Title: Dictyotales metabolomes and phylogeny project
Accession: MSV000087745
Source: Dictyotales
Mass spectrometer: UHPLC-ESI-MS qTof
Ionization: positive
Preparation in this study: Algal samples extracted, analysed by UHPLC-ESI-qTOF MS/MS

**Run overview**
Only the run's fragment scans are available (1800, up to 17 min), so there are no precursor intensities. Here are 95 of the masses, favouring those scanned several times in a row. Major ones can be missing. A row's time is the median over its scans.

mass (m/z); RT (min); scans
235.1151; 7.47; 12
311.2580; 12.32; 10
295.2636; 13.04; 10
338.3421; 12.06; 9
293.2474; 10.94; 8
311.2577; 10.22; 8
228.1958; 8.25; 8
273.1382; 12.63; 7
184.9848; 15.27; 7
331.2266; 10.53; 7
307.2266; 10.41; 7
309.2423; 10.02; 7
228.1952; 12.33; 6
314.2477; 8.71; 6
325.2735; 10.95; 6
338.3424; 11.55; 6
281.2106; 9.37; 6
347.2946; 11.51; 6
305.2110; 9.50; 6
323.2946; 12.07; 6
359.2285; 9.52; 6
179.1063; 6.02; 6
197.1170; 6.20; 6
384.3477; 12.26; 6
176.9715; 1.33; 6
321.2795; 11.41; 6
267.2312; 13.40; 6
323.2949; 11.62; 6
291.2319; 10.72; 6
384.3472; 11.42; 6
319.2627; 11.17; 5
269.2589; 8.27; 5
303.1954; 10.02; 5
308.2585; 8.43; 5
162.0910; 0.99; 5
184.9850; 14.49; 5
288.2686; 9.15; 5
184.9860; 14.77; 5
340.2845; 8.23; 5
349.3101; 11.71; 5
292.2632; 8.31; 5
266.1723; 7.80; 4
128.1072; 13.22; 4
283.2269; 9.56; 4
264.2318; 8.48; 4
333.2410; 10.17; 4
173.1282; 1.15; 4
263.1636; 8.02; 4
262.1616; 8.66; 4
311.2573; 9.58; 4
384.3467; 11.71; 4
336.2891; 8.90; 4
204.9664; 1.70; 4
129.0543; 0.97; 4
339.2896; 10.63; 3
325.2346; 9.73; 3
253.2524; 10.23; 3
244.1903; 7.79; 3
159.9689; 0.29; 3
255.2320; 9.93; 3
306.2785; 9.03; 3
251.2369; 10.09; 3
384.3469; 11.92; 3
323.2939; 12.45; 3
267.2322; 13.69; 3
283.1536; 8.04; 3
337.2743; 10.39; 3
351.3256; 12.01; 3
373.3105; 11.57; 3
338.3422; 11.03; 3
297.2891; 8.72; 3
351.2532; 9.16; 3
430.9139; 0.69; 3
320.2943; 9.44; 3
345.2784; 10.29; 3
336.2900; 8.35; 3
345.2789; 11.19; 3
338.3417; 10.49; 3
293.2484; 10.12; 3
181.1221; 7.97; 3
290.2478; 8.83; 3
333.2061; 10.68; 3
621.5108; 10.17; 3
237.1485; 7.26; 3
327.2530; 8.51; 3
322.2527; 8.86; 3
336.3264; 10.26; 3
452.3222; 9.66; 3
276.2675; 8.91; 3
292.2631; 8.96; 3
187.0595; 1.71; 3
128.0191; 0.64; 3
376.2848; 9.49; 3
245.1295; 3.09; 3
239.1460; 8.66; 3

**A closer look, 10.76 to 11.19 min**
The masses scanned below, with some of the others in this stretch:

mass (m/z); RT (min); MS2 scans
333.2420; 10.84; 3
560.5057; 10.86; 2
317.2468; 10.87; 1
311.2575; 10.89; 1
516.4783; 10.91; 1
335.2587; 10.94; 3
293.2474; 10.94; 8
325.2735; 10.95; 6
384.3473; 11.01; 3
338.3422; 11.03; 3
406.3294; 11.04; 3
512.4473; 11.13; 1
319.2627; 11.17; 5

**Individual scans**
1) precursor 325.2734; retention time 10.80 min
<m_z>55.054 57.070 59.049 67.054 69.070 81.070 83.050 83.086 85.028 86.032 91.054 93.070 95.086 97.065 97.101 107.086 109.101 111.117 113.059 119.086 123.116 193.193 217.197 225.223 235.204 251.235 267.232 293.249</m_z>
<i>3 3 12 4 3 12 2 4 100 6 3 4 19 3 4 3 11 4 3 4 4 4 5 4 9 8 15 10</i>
Likely formula C20H36O3 ([M+H]+, ion C20H37O3+).
Annotated peaks:
- m/z 59.049 C3H7O+
- m/z 81.070 C6H9+
- m/z 83.086 C6H11+
- m/z 85.028 C4H5O2+
- m/z 93.070 C7H9+
- m/z 95.086 C7H11+
- m/z 97.101 C7H13+
- m/z 109.101 C8H13+
- m/z 111.117 C8H15+
- m/z 123.116 C9H15+
- m/z 235.204 C16H27O+ loss of C4H10O2
- m/z 267.232 C17H31O2+ loss of C3H6O
- m/z 293.249 C19H33O2+ loss of CH4O

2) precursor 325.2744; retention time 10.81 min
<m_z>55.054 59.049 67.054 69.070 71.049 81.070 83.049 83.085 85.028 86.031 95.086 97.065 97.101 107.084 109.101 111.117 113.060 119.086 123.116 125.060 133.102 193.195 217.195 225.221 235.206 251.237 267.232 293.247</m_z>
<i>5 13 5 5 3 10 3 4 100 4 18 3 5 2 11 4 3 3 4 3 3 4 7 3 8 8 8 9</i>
Likely formula C20H36O3 ([M+H]+, ion C20H37O3+).
Annotated peaks:
- m/z 55.054 C4H7+
- m/z 59.049 C3H7O+
- m/z 67.054 C5H7+
- m/z 69.070 C5H9+
- m/z 81.070 C6H9+
- m/z 83.085 C6H11+
- m/z 85.028 C4H5O2+
- m/z 95.086 C7H11+
- m/z 97.101 C7H13+
- m/z 109.101 C8H13+
- m/z 235.206 C16H27O+ loss of C4H10O2
- m/z 251.237 C17H31O+ loss of C3H6O2
- m/z 267.232 C17H31O2+ loss of C3H6O
- m/z 293.247 C19H33O2+ loss of CH4O

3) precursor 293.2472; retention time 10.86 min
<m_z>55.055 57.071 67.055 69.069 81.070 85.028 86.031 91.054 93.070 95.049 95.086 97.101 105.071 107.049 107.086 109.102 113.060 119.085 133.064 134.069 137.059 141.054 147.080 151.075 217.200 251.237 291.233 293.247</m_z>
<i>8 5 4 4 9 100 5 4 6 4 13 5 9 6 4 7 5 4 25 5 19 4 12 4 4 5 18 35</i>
Likely formula C19H32O2 ([M+H]+, ion C19H33O2+).
Annotated peaks:
- m/z 55.055 C4H7+
- m/z 57.071 C4H9+
- m/z 81.070 C6H9+
- m/z 85.028 C4H5O2+
- m/z 93.070 C7H9+
- m/z 95.049 C6H7O+
- m/z 95.086 C7H11+
- m/z 97.101 C7H13+
- m/z 105.071 C8H9+
- m/z 107.049 C7H7O+
- m/z 107.086 C8H11+
- m/z 109.102 C8H13+
- m/z 113.060 C6H9O2+
- m/z 133.064 C9H9O+
- m/z 137.059 C8H9O2+
- m/z 147.080 C10H11O+
- m/z 251.237 C17H31O+ loss of C2H2O
- m/z 293.247 precursor

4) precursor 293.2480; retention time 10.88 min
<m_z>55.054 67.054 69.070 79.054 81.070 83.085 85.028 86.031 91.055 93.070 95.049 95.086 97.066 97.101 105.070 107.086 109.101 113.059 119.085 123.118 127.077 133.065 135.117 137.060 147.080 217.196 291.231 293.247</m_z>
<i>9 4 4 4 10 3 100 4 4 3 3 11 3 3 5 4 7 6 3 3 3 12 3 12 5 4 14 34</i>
Likely formula C19H32O2 ([M+H]+, ion C19H33O2+).
Annotated peaks:
- m/z 55.054 C4H7+
- m/z 69.070 C5H9+
- m/z 81.070 C6H9+
- m/z 85.028 C4H5O2+
- m/z 91.055 C7H7+
- m/z 95.086 C7H11+
- m/z 105.070 C8H9+
- m/z 109.101 C8H13+
- m/z 113.059 C6H9O2+
- m/z 133.065 C9H9O+
- m/z 137.060 C8H9O2+
- m/z 147.080 C10H11O+
- m/z 293.247 precursor

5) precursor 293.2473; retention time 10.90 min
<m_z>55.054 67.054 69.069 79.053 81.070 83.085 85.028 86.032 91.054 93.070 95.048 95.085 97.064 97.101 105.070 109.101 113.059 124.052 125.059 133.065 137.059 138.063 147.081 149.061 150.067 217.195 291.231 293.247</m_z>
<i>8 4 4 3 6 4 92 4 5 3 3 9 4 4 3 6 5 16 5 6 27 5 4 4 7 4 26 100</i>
Likely formula C19H32O2 ([M+H]+, ion C19H33O2+).
Annotated peaks:
- m/z 55.054 C4H7+
- m/z 67.054 C5H7+
- m/z 81.070 C6H9+
- m/z 83.085 C6H11+
- m/z 85.028 C4H5O2+
- m/z 91.054 C7H7+
- m/z 95.085 C7H11+
- m/z 97.064 C6H9O+
- m/z 97.101 C7H13+
- m/z 109.101 C8H13+
- m/z 113.059 C6H9O2+
- m/z 124.052 C7H8O2+•
- m/z 125.059 C7H9O2+
- m/z 133.065 C9H9O+
- m/z 137.059 C8H9O2+
- m/z 147.081 C10H11O+
- m/z 293.247 precursor

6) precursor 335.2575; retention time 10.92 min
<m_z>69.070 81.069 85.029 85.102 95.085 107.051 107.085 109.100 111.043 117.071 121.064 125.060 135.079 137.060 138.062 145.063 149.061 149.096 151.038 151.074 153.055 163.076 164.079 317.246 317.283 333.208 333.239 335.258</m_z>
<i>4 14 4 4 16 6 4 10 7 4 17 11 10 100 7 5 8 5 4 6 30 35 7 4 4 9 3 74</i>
Tentative composition C21H35O3+.
Annotated peaks:
- m/z 81.069 C6H9+
- m/z 85.102 C6H13+
- m/z 95.085 C7H11+
- m/z 107.085 C8H11+
- m/z 109.100 C8H13+
- m/z 111.043 C6H7O2+
- m/z 121.064 C8H9O+
- m/z 125.060 C7H9O2+
- m/z 135.079 C9H11O+
- m/z 137.060 C8H9O2+
- m/z 149.096 C10H13O+
- m/z 153.055 C8H9O3+
- m/z 163.076 C10H11O2+
- m/z 317.246 C21H33O2+ loss of H2O
- m/z 335.258 precursor

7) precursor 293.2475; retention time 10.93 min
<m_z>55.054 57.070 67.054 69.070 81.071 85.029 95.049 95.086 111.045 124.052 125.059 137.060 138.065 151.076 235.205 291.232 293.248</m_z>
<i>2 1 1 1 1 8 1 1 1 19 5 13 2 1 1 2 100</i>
Tentative composition C19H33O2+. Class: Pyrans.
Annotated peaks:
- m/z 55.054 C4H7+
- m/z 57.070 C4H9+
- m/z 67.054 C5H7+
- m/z 69.070 C5H9+
- m/z 81.071 C6H9+
- m/z 85.029 C4H5O2+
- m/z 124.052 C7H8O2+•
- m/z 125.059 C7H9O2+
- m/z 137.060 C8H9O2+
- m/z 151.076 C9H11O2+
- m/z 293.248 precursor

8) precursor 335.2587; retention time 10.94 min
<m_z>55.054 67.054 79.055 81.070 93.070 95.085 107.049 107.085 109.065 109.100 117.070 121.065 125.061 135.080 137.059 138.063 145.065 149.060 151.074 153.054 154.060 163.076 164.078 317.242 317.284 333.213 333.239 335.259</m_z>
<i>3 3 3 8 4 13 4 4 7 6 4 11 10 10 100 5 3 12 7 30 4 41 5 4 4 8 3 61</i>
Likely formula C21H34O3 ([M+H]+, ion C21H35O3+).
Annotated peaks:
- m/z 81.070 C6H9+
- m/z 95.085 C7H11+
- m/z 109.065 C7H9O+
- m/z 109.100 C8H13+
- m/z 117.070 C9H9+
- m/z 121.065 C8H9O+
- m/z 135.080 C9H11O+
- m/z 137.059 C8H9O2+
- m/z 149.060 C9H9O2+
- m/z 153.054 C8H9O3+
- m/z 163.076 C10H11O2+
- m/z 335.259 precursor

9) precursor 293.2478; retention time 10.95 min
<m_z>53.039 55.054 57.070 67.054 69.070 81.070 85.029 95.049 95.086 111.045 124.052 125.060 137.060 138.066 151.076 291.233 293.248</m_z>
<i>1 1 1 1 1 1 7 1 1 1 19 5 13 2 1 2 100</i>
Likely formula C19H32O2 ([M+H]+, ion C19H33O2+).
Annotated peaks:
- m/z 55.054 C4H7+
- m/z 57.070 C4H9+
- m/z 67.054 C5H7+
- m/z 69.070 C5H9+
- m/z 81.070 C6H9+
- m/z 85.029 C4H5O2+
- m/z 95.086 C7H11+
- m/z 111.045 C6H7O2+
- m/z 124.052 C7H8O2+•
- m/z 125.060 C7H9O2+
- m/z 137.060 C8H9O2+
- m/z 151.076 C9H11O2+
- m/z 293.248 precursor

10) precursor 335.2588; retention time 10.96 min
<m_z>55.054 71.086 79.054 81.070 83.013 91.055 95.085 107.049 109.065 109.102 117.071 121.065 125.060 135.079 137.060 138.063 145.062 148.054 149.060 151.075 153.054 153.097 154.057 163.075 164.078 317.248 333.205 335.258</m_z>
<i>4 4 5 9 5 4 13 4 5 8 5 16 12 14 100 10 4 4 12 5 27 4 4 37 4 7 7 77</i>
Likely formula C21H34O3 ([M+H]+, ion C21H35O3+).
Annotated peaks:
- m/z 55.054 C4H7+
- m/z 71.086 C5H11+
- m/z 79.054 C6H7+
- m/z 81.070 C6H9+
- m/z 83.013 C4H3O2+
- m/z 95.085 C7H11+
- m/z 107.049 C7H7O+
- m/z 109.065 C7H9O+
- m/z 121.065 C8H9O+
- m/z 125.060 C7H9O2+
- m/z 135.079 C9H11O+
- m/z 137.060 C8H9O2+
- m/z 149.060 C9H9O2+
- m/z 151.075 C9H11O2+
- m/z 153.054 C8H9O3+
- m/z 163.075 C10H11O2+
- m/z 317.248 C21H33O2+ loss of H2O
- m/z 335.258 precursor

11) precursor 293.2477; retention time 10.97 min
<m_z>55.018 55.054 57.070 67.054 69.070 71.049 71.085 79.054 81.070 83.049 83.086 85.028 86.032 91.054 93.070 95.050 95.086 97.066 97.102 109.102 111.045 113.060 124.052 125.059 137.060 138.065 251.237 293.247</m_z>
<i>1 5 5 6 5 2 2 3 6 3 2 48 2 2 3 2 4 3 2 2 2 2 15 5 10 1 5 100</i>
Tentative composition C19H33O2+.
Annotated peaks:
- m/z 55.054 C4H7+
- m/z 57.070 C4H9+
- m/z 67.054 C5H7+
- m/z 69.070 C5H9+
- m/z 79.054 C6H7+
- m/z 81.070 C6H9+
- m/z 83.049 C5H7O+
- m/z 83.086 C6H11+
- m/z 85.028 C4H5O2+
- m/z 91.054 C7H7+
- m/z 93.070 C7H9+
- m/z 95.086 C7H11+
- m/z 97.066 C6H9O+
- m/z 124.052 C7H8O2+•
- m/z 125.059 C7H9O2+
- m/z 137.060 C8H9O2+
- m/z 251.237 C17H31O+ loss of C2H2O
- m/z 293.247 precursor

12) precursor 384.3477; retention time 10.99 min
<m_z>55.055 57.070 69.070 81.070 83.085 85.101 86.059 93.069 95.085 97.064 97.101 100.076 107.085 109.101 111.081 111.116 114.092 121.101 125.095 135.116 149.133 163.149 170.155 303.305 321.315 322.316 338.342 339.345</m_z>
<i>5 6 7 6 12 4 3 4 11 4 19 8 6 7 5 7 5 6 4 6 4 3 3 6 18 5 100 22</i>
Likely formula C23H45NO3 ([M+H]+, ion C23H46NO3+).
Annotated peaks:
- m/z 55.055 C4H7+
- m/z 57.070 C4H9+
- m/z 69.070 C5H9+
- m/z 81.070 C6H9+
- m/z 83.085 C6H11+
- m/z 85.101 C6H13+
- m/z 95.085 C7H11+
- m/z 97.101 C7H13+
- m/z 100.076 C5H10NO+
- m/z 107.085 C8H11+
- m/z 109.101 C8H13+
- m/z 111.081 C7H11O+
- m/z 111.116 C8H15+
- m/z 114.092 C6H12NO+
- m/z 121.101 C9H13+
- m/z 135.116 C10H15+
- m/z 149.133 C11H17+
- m/z 303.305 C22H39+
- m/z 321.315 C22H41O+ loss of CH5NO2
- m/z 338.342 C22H44NO+ loss of CH2O2

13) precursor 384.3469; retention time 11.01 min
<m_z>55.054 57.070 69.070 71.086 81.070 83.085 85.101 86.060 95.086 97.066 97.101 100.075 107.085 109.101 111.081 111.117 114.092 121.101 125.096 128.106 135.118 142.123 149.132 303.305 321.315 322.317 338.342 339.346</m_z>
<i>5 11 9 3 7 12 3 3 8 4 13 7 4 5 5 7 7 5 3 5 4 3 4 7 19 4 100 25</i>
Likely formula C23H45NO3 ([M+H]+, ion C23H46NO3+).
Annotated peaks:
- m/z 55.054 C4H7+
- m/z 57.070 C4H9+
- m/z 69.070 C5H9+
- m/z 81.070 C6H9+
- m/z 83.085 C6H11+
- m/z 95.086 C7H11+
- m/z 97.066 C6H9O+
- m/z 97.101 C7H13+
- m/z 100.075 C5H10NO+
- m/z 107.085 C8H11+
- m/z 109.101 C8H13+
- m/z 111.081 C7H11O+
- m/z 111.117 C8H15+
- m/z 114.092 C6H12NO+
- m/z 121.101 C9H13+
- m/z 128.106 C7H14NO+
- m/z 135.118 C10H15+
- m/z 303.305 C22H39+
- m/z 321.315 C22H41O+ loss of CH5NO2
- m/z 338.342 C22H44NO+ loss of CH2O2

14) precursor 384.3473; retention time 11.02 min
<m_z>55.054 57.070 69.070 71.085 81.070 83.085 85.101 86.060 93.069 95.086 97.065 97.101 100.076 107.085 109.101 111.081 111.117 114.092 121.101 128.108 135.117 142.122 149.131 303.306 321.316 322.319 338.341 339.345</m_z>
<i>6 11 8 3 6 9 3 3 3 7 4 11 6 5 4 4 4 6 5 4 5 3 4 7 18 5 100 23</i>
Likely formula C23H45NO3 ([M+H]+, ion C23H46NO3+).
Annotated peaks:
- m/z 55.054 C4H7+
- m/z 57.070 C4H9+
- m/z 69.070 C5H9+
- m/z 81.070 C6H9+
- m/z 83.085 C6H11+
- m/z 95.086 C7H11+
- m/z 97.101 C7H13+
- m/z 100.076 C5H10NO+
- m/z 107.085 C8H11+
- m/z 109.101 C8H13+
- m/z 111.081 C7H11O+
- m/z 114.092 C6H12NO+
- m/z 121.101 C9H13+
- m/z 128.108 C7H14NO+
- m/z 135.117 C10H15+
- m/z 303.306 C22H39+
- m/z 321.316 C22H41O+ loss of CH5NO2
- m/z 338.341 C22H44NO+ loss of CH2O2

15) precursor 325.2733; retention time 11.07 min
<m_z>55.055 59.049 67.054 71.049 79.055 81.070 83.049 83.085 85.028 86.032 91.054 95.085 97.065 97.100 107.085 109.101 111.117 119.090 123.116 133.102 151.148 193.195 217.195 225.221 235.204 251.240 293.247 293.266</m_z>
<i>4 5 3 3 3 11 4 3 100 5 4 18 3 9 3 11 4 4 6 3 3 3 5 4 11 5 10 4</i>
Likely formula C20H36O3 ([M+H]+, ion C20H37O3+).
Annotated peaks:
- m/z 59.049 C3H7O+
- m/z 81.070 C6H9+
- m/z 83.049 C5H7O+
- m/z 85.028 C4H5O2+
- m/z 91.054 C7H7+
- m/z 95.085 C7H11+
- m/z 109.101 C8H13+
- m/z 123.116 C9H15+
- m/z 293.247 C19H33O2+ loss of CH4O

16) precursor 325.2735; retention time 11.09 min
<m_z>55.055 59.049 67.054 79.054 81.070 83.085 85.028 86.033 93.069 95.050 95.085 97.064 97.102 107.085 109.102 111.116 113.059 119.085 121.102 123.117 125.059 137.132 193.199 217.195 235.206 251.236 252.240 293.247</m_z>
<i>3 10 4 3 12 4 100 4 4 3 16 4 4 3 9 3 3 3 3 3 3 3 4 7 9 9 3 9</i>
Likely formula C20H36O3 ([M+H]+, ion C20H37O3+).
Annotated peaks:
- m/z 59.049 C3H7O+
- m/z 81.070 C6H9+
- m/z 85.028 C4H5O2+
- m/z 93.069 C7H9+
- m/z 95.085 C7H11+
- m/z 97.102 C7H13+
- m/z 109.102 C8H13+
- m/z 235.206 C16H27O+ loss of C4H10O2
- m/z 251.236 C17H31O+ loss of C3H6O2
- m/z 293.247 C19H33O2+ loss of CH4O

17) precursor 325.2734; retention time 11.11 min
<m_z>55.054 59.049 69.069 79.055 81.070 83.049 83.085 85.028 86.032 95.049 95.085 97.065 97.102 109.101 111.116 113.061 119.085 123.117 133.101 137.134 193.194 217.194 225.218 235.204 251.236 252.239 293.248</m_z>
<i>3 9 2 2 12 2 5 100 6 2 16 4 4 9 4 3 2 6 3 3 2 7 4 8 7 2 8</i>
Likely formula C20H36O3 ([M+H]+, ion C20H37O3+).
Annotated peaks:
- m/z 59.049 C3H7O+
- m/z 81.070 C6H9+
- m/z 83.085 C6H11+
- m/z 85.028 C4H5O2+
- m/z 95.085 C7H11+
- m/z 97.102 C7H13+
- m/z 109.101 C8H13+
- m/z 123.117 C9H15+
- m/z 235.204 C16H27O+ loss of C4H10O2
- m/z 251.236 C17H31O+ loss of C3H6O2
- m/z 293.248 C19H33O2+ loss of CH4O

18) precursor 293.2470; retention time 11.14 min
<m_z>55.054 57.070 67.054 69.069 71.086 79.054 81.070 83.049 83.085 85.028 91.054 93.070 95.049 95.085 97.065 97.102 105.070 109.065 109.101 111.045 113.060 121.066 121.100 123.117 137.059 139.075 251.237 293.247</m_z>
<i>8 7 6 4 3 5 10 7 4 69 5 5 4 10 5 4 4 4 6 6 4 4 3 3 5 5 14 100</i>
The ion is C19H33O2+.
Annotated peaks:
- m/z 55.054 C4H7+
- m/z 57.070 C4H9+
- m/z 67.054 C5H7+
- m/z 69.069 C5H9+
- m/z 71.086 C5H11+
- m/z 79.054 C6H7+
- m/z 81.070 C6H9+
- m/z 83.049 C5H7O+
- m/z 83.085 C6H11+
- m/z 85.028 C4H5O2+
- m/z 91.054 C7H7+
- m/z 93.070 C7H9+
- m/z 95.049 C6H7O+
- m/z 95.085 C7H11+
- m/z 97.065 C6H9O+
- m/z 97.102 C7H13+
- m/z 105.070 C8H9+
- m/z 109.065 C7H9O+
- m/z 109.101 C8H13+
- m/z 111.045 C6H7O2+
- m/z 113.060 C6H9O2+
- m/z 121.066 C8H9O+
- m/z 121.100 C9H13+
- m/z 123.117 C9H15+
- m/z 137.059 C8H9O2+
- m/z 139.075 C8H11O2+
- m/z 251.237 C17H31O+ loss of C2H2O
- m/z 293.247 precursor

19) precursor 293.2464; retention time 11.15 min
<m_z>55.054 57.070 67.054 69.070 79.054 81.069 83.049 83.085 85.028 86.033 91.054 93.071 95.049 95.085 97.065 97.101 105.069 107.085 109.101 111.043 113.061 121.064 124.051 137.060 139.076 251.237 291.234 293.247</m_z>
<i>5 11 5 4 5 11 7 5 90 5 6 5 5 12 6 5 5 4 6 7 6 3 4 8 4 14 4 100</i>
Likely formula C19H32O2 ([M+H]+, ion C19H33O2+).
Annotated peaks:
- m/z 55.054 C4H7+
- m/z 57.070 C4H9+
- m/z 67.054 C5H7+
- m/z 69.070 C5H9+
- m/z 79.054 C6H7+
- m/z 81.069 C6H9+
- m/z 83.049 C5H7O+
- m/z 83.085 C6H11+
- m/z 85.028 C4H5O2+
- m/z 91.054 C7H7+
- m/z 93.071 C7H9+
- m/z 95.049 C6H7O+
- m/z 95.085 C7H11+
- m/z 97.065 C6H9O+
- m/z 97.101 C7H13+
- m/z 105.069 C8H9+
- m/z 107.085 C8H11+
- m/z 109.101 C8H13+
- m/z 111.043 C6H7O2+
- m/z 113.061 C6H9O2+
- m/z 137.060 C8H9O2+
- m/z 139.076 C8H11O2+
- m/z 251.237 C17H31O+ loss of C2H2O
- m/z 293.247 precursor

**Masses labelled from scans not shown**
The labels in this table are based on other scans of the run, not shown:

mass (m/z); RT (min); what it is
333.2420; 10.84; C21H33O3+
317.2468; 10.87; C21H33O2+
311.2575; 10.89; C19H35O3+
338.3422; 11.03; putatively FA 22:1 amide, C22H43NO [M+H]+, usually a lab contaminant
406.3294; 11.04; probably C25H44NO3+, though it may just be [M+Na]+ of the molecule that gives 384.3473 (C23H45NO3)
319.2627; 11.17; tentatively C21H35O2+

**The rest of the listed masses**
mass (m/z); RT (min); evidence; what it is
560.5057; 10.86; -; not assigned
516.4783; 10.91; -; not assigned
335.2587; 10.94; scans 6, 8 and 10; probably C21H34O3 [M+H]+
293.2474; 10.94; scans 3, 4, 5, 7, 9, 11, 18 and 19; probably C19H32O2 [M+H]+
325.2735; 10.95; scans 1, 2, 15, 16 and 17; probably C20H36O3 [M+H]+
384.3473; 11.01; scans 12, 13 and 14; probably C23H45NO3 [M+H]+
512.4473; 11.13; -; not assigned